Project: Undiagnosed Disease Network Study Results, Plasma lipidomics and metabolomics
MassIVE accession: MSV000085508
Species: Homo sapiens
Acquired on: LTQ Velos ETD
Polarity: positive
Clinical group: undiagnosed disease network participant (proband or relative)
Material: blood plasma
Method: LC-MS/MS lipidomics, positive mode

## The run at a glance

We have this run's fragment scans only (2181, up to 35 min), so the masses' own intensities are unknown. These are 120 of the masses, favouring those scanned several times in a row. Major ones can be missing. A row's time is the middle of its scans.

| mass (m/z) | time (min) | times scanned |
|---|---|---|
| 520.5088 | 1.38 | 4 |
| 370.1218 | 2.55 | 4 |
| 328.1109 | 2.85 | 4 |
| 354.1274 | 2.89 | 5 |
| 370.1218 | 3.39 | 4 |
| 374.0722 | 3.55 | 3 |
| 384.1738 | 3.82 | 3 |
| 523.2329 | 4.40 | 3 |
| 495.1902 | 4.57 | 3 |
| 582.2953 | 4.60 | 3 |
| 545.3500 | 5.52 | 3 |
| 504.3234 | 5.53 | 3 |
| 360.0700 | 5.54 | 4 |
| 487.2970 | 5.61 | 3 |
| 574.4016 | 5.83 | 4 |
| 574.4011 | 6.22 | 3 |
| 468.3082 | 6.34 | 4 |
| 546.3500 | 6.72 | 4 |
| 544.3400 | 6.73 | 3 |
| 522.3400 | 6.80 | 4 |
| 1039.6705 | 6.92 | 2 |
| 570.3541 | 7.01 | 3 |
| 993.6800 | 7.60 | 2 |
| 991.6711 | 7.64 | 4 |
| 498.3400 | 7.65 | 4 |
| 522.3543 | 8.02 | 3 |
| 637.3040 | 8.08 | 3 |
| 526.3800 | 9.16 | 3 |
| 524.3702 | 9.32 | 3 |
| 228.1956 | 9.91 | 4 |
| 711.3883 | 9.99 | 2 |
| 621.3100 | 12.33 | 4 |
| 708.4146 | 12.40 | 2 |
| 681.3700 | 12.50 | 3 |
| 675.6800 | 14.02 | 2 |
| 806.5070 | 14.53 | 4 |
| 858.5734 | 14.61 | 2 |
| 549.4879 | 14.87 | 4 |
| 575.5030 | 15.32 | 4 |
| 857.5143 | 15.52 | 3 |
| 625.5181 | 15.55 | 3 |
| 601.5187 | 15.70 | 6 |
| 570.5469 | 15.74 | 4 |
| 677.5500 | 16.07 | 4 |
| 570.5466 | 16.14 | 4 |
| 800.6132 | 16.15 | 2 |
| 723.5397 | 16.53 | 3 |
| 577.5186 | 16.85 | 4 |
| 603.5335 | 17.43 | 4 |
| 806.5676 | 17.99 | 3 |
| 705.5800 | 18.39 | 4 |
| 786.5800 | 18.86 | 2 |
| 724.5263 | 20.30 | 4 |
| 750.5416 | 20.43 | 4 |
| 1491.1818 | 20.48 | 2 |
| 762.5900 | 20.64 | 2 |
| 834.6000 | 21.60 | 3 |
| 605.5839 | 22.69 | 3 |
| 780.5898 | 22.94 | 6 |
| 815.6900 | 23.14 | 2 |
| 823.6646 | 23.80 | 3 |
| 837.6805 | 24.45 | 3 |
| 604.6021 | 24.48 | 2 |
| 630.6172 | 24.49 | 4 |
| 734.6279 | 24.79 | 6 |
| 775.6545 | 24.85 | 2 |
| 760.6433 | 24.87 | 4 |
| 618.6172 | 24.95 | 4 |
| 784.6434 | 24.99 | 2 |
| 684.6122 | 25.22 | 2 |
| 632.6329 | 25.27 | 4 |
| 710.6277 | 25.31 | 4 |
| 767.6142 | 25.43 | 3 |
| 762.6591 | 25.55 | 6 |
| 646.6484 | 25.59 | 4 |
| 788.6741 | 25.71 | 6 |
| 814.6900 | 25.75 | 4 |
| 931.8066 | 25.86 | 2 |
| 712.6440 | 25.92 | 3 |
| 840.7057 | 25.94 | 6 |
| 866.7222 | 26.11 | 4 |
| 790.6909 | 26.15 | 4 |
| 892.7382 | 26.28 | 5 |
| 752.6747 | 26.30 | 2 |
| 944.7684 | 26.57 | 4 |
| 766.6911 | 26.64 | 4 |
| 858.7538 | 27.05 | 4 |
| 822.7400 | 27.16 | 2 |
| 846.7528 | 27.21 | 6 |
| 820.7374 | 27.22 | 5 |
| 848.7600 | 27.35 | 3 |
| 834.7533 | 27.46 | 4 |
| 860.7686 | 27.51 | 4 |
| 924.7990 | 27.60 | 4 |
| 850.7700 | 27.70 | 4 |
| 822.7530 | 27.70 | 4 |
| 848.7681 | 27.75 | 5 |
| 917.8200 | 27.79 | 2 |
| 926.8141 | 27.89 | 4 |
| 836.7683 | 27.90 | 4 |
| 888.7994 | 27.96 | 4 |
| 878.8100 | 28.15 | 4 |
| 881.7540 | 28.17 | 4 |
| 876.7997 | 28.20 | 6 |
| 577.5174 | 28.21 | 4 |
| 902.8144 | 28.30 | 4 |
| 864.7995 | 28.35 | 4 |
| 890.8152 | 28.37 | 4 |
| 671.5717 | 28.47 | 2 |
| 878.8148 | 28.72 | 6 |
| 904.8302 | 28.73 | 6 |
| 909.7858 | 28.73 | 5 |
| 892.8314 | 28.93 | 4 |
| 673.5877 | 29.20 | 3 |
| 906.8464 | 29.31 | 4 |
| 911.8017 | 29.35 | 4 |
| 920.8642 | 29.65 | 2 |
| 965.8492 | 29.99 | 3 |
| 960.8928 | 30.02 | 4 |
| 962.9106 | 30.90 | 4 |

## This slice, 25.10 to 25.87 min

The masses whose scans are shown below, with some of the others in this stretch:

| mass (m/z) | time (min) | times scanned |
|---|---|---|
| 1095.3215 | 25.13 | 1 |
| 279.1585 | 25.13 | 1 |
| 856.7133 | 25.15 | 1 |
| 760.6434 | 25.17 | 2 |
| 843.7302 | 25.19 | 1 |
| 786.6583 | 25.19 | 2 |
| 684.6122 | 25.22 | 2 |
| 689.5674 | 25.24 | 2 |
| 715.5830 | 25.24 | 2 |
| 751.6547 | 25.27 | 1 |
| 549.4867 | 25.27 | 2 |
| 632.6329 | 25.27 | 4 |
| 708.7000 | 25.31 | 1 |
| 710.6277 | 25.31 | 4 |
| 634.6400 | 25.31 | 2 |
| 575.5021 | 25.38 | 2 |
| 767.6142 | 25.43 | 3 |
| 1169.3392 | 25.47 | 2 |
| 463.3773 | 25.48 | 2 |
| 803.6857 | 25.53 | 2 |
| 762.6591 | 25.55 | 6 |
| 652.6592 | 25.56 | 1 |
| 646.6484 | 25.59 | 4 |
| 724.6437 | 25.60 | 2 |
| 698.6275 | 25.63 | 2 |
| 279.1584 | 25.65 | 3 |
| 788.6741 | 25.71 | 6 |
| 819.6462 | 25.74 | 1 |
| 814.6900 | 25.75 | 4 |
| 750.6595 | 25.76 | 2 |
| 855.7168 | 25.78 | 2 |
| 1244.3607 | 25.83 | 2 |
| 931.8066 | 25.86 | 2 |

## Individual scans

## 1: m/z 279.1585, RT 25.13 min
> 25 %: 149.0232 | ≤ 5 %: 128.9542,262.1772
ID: C16H23O4+; most likely C16H22O4 as [M+H]+. No structure assigned. Likely class: Benzene and substituted derivatives.
Fragment ions:
149.0232 = C8H5O3+

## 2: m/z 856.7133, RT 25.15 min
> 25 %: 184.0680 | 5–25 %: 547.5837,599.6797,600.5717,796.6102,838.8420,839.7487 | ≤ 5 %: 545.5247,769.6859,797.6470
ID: Best ion formula, uncertain: C50H99NO7P+.

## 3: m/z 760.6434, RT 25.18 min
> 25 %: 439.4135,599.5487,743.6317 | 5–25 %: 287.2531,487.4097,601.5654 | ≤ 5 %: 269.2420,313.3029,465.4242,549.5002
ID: Ion formula C47H86NO6+; adduct and structure open. A better scan would help confirm this.
Fragment ions:
439.4135 = C28H55O3+

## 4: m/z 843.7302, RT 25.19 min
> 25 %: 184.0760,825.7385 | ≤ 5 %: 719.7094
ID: Lipid SM 44:1;O2 (C49H99N2O6P, [M+H]+); chains and positions are not fixed.
Fragment ions:
184.0760 = C12H10NO+

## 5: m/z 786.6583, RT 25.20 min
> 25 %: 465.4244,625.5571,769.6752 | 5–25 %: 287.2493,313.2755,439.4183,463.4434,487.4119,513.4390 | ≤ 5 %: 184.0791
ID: Ion formula C49H88NO6+; adduct and structure open. A better scan would help confirm this. Much of the strong signal is not assigned to this ion.

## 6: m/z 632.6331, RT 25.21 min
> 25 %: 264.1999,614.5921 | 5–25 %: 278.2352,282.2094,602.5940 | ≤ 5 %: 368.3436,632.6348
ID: Best ion formula, uncertain: C42H82NO2+. A better scan would help confirm this. Much of the strong signal is not assigned to this ion.

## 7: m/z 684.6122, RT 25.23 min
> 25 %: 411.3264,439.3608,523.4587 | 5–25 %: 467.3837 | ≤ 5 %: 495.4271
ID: Best ion formula, uncertain: C41H82NO6+.

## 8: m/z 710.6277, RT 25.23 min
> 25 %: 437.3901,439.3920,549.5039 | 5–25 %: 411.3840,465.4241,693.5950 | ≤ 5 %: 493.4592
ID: Ion formula C43H84NO6+; adduct and structure open. A better scan would help confirm this.

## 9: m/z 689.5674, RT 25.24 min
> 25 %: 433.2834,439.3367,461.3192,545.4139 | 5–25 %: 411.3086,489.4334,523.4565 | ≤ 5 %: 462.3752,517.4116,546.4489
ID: Ion formula C41H78NaO6+; adduct and structure open. A better scan would help confirm this.

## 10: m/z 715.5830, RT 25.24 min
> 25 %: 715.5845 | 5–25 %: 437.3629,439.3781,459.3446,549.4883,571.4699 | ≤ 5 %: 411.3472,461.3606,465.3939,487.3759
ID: Best ion formula, uncertain: C43H80NaO6+.
Fragment ions:
411.3472 = C25H47O4+
437.3629 = C27H49O4+
439.3781 = C27H51O4+
459.3446 = C27H48NaO4+
465.3939 = C29H53O4+
487.3759 = C29H52NaO4+
549.4883 = C35H65O4+
571.4699 = C35H64NaO4+
715.5845 = C43H80NaO6+ precursor

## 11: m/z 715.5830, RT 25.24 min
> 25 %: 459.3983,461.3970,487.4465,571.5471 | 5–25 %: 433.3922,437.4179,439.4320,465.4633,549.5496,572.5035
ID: Best ion formula, uncertain: C43H80NaO6+.
Fragment ions:
487.4465 = C31H60NaO2+
571.5471 = C39H71O2+

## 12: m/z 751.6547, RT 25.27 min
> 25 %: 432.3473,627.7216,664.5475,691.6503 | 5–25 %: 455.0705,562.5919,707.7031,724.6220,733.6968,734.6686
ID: Ion formula C45H87N2O6+; adduct and structure open. Another ion of the same compound would help confirm this.

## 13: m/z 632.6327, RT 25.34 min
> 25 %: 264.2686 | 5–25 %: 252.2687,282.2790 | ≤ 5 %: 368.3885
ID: The fragments point to ceramide: Cer 18:1;O2/24:0, C42H83NO3, [M+H-H2O]+.
Fragment ions:
252.2687 = C17H34N+
264.2686 = C18H34N+
282.2790 = C18H36NO+

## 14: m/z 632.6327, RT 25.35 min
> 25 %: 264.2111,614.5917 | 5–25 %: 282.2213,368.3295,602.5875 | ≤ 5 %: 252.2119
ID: Best ion formula, uncertain: C42H82NO2+. A better scan would help confirm this. Much of the strong signal is not assigned to this ion.

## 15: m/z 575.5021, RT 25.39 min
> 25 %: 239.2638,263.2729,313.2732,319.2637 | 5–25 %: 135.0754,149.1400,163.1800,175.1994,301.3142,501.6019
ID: Best ion formula, uncertain: C37H67O4+.
Fragment ions:
263.2729 = C19H35+
313.2732 = C19H37O3+
319.2637 = C21H35O2+

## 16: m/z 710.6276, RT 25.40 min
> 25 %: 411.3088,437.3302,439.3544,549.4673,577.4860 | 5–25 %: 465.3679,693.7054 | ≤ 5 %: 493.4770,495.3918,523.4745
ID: Best ion formula, uncertain: C43H84NO6+. A better scan would help confirm this. Much of the strong signal is not assigned to this ion.

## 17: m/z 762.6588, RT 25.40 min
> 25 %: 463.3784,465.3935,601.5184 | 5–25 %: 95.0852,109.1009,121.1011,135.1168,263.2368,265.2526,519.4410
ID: Level 3: TG 44:3 | C47H84O6 | [M+NH4]+. Sum composition; the individual chains are not resolved.
Fragment ions:
95.0852 = C7H11+
109.1009 = C8H13+
121.1011 = C9H13+
135.1168 = C10H15+
263.2368 = C18H31O+
265.2526 = C18H33O+
463.3784 = C29H51O4+
465.3935 = C29H53O4+
519.4410 = C33H59O4+
601.5184 = C39H69O4+

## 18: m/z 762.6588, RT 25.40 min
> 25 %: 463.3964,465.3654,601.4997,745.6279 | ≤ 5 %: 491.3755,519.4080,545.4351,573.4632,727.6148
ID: Ion formula C47H88NO6+; adduct and structure open. A better scan would help confirm this. Much of the strong signal is not assigned to this ion.

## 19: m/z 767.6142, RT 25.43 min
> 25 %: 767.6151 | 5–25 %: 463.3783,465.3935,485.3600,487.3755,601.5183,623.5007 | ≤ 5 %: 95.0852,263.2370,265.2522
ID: Best ion formula, uncertain: C47H84NaO6+.
Fragment ions:
263.2370 = C18H31O+
265.2522 = C18H33O+
463.3783 = C29H51O4+
465.3935 = C29H53O4+
485.3600 = C29H50NaO4+
487.3755 = C29H52NaO4+
623.5007 = C39H68NaO4+
767.6151 = C47H84NaO6+ precursor

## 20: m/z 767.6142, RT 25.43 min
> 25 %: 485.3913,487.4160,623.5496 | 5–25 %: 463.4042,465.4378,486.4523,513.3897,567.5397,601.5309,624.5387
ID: Ion formula C47H84NaO6+; adduct and structure open. A better scan would help confirm this.

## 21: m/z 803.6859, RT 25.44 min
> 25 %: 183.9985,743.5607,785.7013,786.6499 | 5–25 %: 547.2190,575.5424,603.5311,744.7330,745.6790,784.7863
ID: Best ion formula, uncertain: C49H91N2O6+. Another ion of the same compound would help confirm this.

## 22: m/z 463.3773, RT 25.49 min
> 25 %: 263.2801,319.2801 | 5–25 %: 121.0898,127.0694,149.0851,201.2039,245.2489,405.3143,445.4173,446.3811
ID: Ion formula C29H51O4+; adduct and structure open. A better scan would help confirm this. Much of the strong signal is not assigned to this ion.

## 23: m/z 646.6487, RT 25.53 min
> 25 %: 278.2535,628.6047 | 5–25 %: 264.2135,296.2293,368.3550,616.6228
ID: Ion formula C43H84NO2+; adduct and structure open. A better scan would help confirm this. Much of the strong signal is not assigned to this ion.

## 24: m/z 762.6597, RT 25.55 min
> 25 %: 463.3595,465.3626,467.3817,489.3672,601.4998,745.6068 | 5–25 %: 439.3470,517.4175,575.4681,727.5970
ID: Best ion formula, uncertain: C47H88NO6+. Much of the strong signal is not assigned to this ion.

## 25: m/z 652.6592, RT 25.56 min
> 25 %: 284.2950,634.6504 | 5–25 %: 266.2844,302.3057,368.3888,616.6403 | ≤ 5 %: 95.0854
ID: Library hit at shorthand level: Cer 42:0;O2 | C42H85NO3 | [M+H]+. Only the total of carbons and double bonds is known.
Fragment ions:
95.0854 = C7H11+
266.2844 = C18H36N+
284.2950 = C18H38NO+
302.3057 = C18H40NO2+
368.3888 = C24H50NO+
616.6403 = C42H82NO+ loss of 2 H2O
634.6504 = C42H84NO2+ loss of H2O

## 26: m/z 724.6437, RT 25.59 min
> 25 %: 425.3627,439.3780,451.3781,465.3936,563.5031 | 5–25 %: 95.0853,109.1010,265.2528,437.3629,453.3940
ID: Lipid: TG 41:1 (C44H82O6, [M+NH4]+). Sum composition; the individual chains are not resolved.
Fragment ions:
95.0853 = C7H11+
109.1010 = C8H13+
265.2528 = C18H33O+
425.3627 = C26H49O4+
437.3629 = C27H49O4+
439.3780 = C27H51O4+
451.3781 = C28H51O4+
453.3940 = C28H53O4+
465.3936 = C29H53O4+
563.5031 = C36H67O4+

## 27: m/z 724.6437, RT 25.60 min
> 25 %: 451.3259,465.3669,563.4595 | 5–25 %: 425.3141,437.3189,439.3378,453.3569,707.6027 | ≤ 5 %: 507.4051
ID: Ion formula C44H86NO6+; adduct and structure open. A better scan would help confirm this. Much of the strong signal is not assigned to this ion.

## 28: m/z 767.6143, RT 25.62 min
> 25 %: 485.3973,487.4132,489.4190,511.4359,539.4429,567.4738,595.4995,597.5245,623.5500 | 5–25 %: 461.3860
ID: C47H84NaO6+; most likely C47H84O6 as [M+Na]+. No structure assigned. A better scan would help confirm this.
Fragment ions:
511.4359 = C31H59O5+
539.4429 = C34H60NaO3+
567.4738 = C36H64NaO3+
597.5245 = C40H69O3+

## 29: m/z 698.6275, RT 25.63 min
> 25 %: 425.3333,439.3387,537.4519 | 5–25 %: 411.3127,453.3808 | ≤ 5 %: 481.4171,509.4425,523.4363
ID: Best ion formula, uncertain: C42H84NO6+. Much of the strong signal is not assigned to this ion.

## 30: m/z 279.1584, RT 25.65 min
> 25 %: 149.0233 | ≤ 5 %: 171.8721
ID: C16H23O4+; most likely C16H22O4 as [M+H]+. No structure assigned.
Fragment ions:
149.0233 = C8H5O3+
Ranked candidates for C16H22O4 [M+H]+:
0.27 Dibutyl phthalate, CCCCOC(=O)c1ccccc1C(=O)OCCCC
0.07 Diisobutyl phthalate, CC(C)COC(=O)c1ccccc1C(=O)OCC(C)C
0.06 Octyl hydrogen phthalate, CCCCCCCCOC(=O)c1ccccc1C(=O)O
0.60 none of these

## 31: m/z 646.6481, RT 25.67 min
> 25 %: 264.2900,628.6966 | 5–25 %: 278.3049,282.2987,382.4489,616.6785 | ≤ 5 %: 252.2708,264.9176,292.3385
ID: Ion formula C43H84NO2+; adduct and structure open. A better scan would help confirm this. Much of the strong signal is not assigned to this ion.

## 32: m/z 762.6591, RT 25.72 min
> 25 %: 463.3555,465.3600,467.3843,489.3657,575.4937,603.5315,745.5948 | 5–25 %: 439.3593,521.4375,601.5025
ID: Best ion formula, uncertain: C47H88NO6+.

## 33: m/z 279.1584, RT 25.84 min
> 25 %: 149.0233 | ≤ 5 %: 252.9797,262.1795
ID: C16H23O4+; most likely C16H22O4 as [M+H]+. No structure assigned.
Fragment ions:
149.0233 = C8H5O3+
Ranked candidates for C16H22O4 [M+H]+:
0.27 Dibutyl phthalate, CCCCOC(=O)c1ccccc1C(=O)OCCCC
0.07 Diisobutyl phthalate, CC(C)COC(=O)c1ccccc1C(=O)OCC(C)C
0.07 Octyl hydrogen phthalate, CCCCCCCCOC(=O)c1ccccc1C(=O)O
0.59 none of these

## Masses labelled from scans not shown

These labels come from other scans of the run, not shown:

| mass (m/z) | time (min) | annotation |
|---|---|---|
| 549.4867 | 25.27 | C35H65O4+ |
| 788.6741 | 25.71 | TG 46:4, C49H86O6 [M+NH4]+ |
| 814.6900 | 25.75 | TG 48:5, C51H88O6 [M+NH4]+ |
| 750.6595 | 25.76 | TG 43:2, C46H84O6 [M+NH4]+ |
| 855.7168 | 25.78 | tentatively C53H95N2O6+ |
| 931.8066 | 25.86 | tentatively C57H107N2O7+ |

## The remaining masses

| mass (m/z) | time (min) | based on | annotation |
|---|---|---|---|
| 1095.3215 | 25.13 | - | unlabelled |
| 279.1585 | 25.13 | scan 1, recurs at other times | probably C16H22O4 [M+H]+ (perhaps background, or a peak's tail) |
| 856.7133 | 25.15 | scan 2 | tentatively C50H99NO7P+ |
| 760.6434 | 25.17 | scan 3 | probably C47H86NO6+ |
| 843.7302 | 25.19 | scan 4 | SM 44:1;O2, C49H99N2O6P [M+H]+ |
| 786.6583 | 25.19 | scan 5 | probably C49H88NO6+ (the spectrum may be mixed) |
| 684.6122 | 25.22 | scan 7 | tentatively C41H82NO6+ |
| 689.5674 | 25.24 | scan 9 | probably C41H78NaO6+ |
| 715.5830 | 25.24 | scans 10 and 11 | tentatively C43H80NaO6+ |
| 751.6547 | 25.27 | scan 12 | probably C45H87N2O6+ |
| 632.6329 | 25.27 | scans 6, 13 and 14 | Cer 18:1;O2/24:0, C42H83NO3 [M+H-H2O]+ |
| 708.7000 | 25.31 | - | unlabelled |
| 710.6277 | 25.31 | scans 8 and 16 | probably C43H84NO6+ |
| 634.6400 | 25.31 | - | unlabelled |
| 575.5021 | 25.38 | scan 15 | tentatively C37H67O4+ |
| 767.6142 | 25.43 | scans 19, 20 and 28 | probably C47H84O6 [M+Na]+ |
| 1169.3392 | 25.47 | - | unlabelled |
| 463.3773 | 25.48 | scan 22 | probably C29H51O4+ (the spectrum may be mixed) |
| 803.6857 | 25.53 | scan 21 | tentatively C49H91N2O6+ |
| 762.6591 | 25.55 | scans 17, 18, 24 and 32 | TG 44:3, C47H84O6 [M+NH4]+ |
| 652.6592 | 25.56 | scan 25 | putatively Cer 42:0;O2, C42H85NO3 [M+H]+ |
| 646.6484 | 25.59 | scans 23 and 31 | probably C43H84NO2+ (the spectrum may be mixed) |
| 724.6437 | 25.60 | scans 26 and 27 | TG 41:1, C44H82O6 [M+NH4]+ |
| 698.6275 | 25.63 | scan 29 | tentatively C42H84NO6+ (the spectrum may be mixed) |
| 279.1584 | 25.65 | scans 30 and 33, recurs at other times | probably C16H22O4 [M+H]+ (perhaps background, or a peak's tail) |
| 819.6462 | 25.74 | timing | probably [M+Na]+ of the molecule that gives 814.6900 (TG 48:5) |
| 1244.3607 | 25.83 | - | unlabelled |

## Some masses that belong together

- At 25.75 min, 2 masses probably come from one molecule, TG 48:5 (C51H88O6): 814.6900 [M+NH4]+ and 819.6462 [M+Na]+.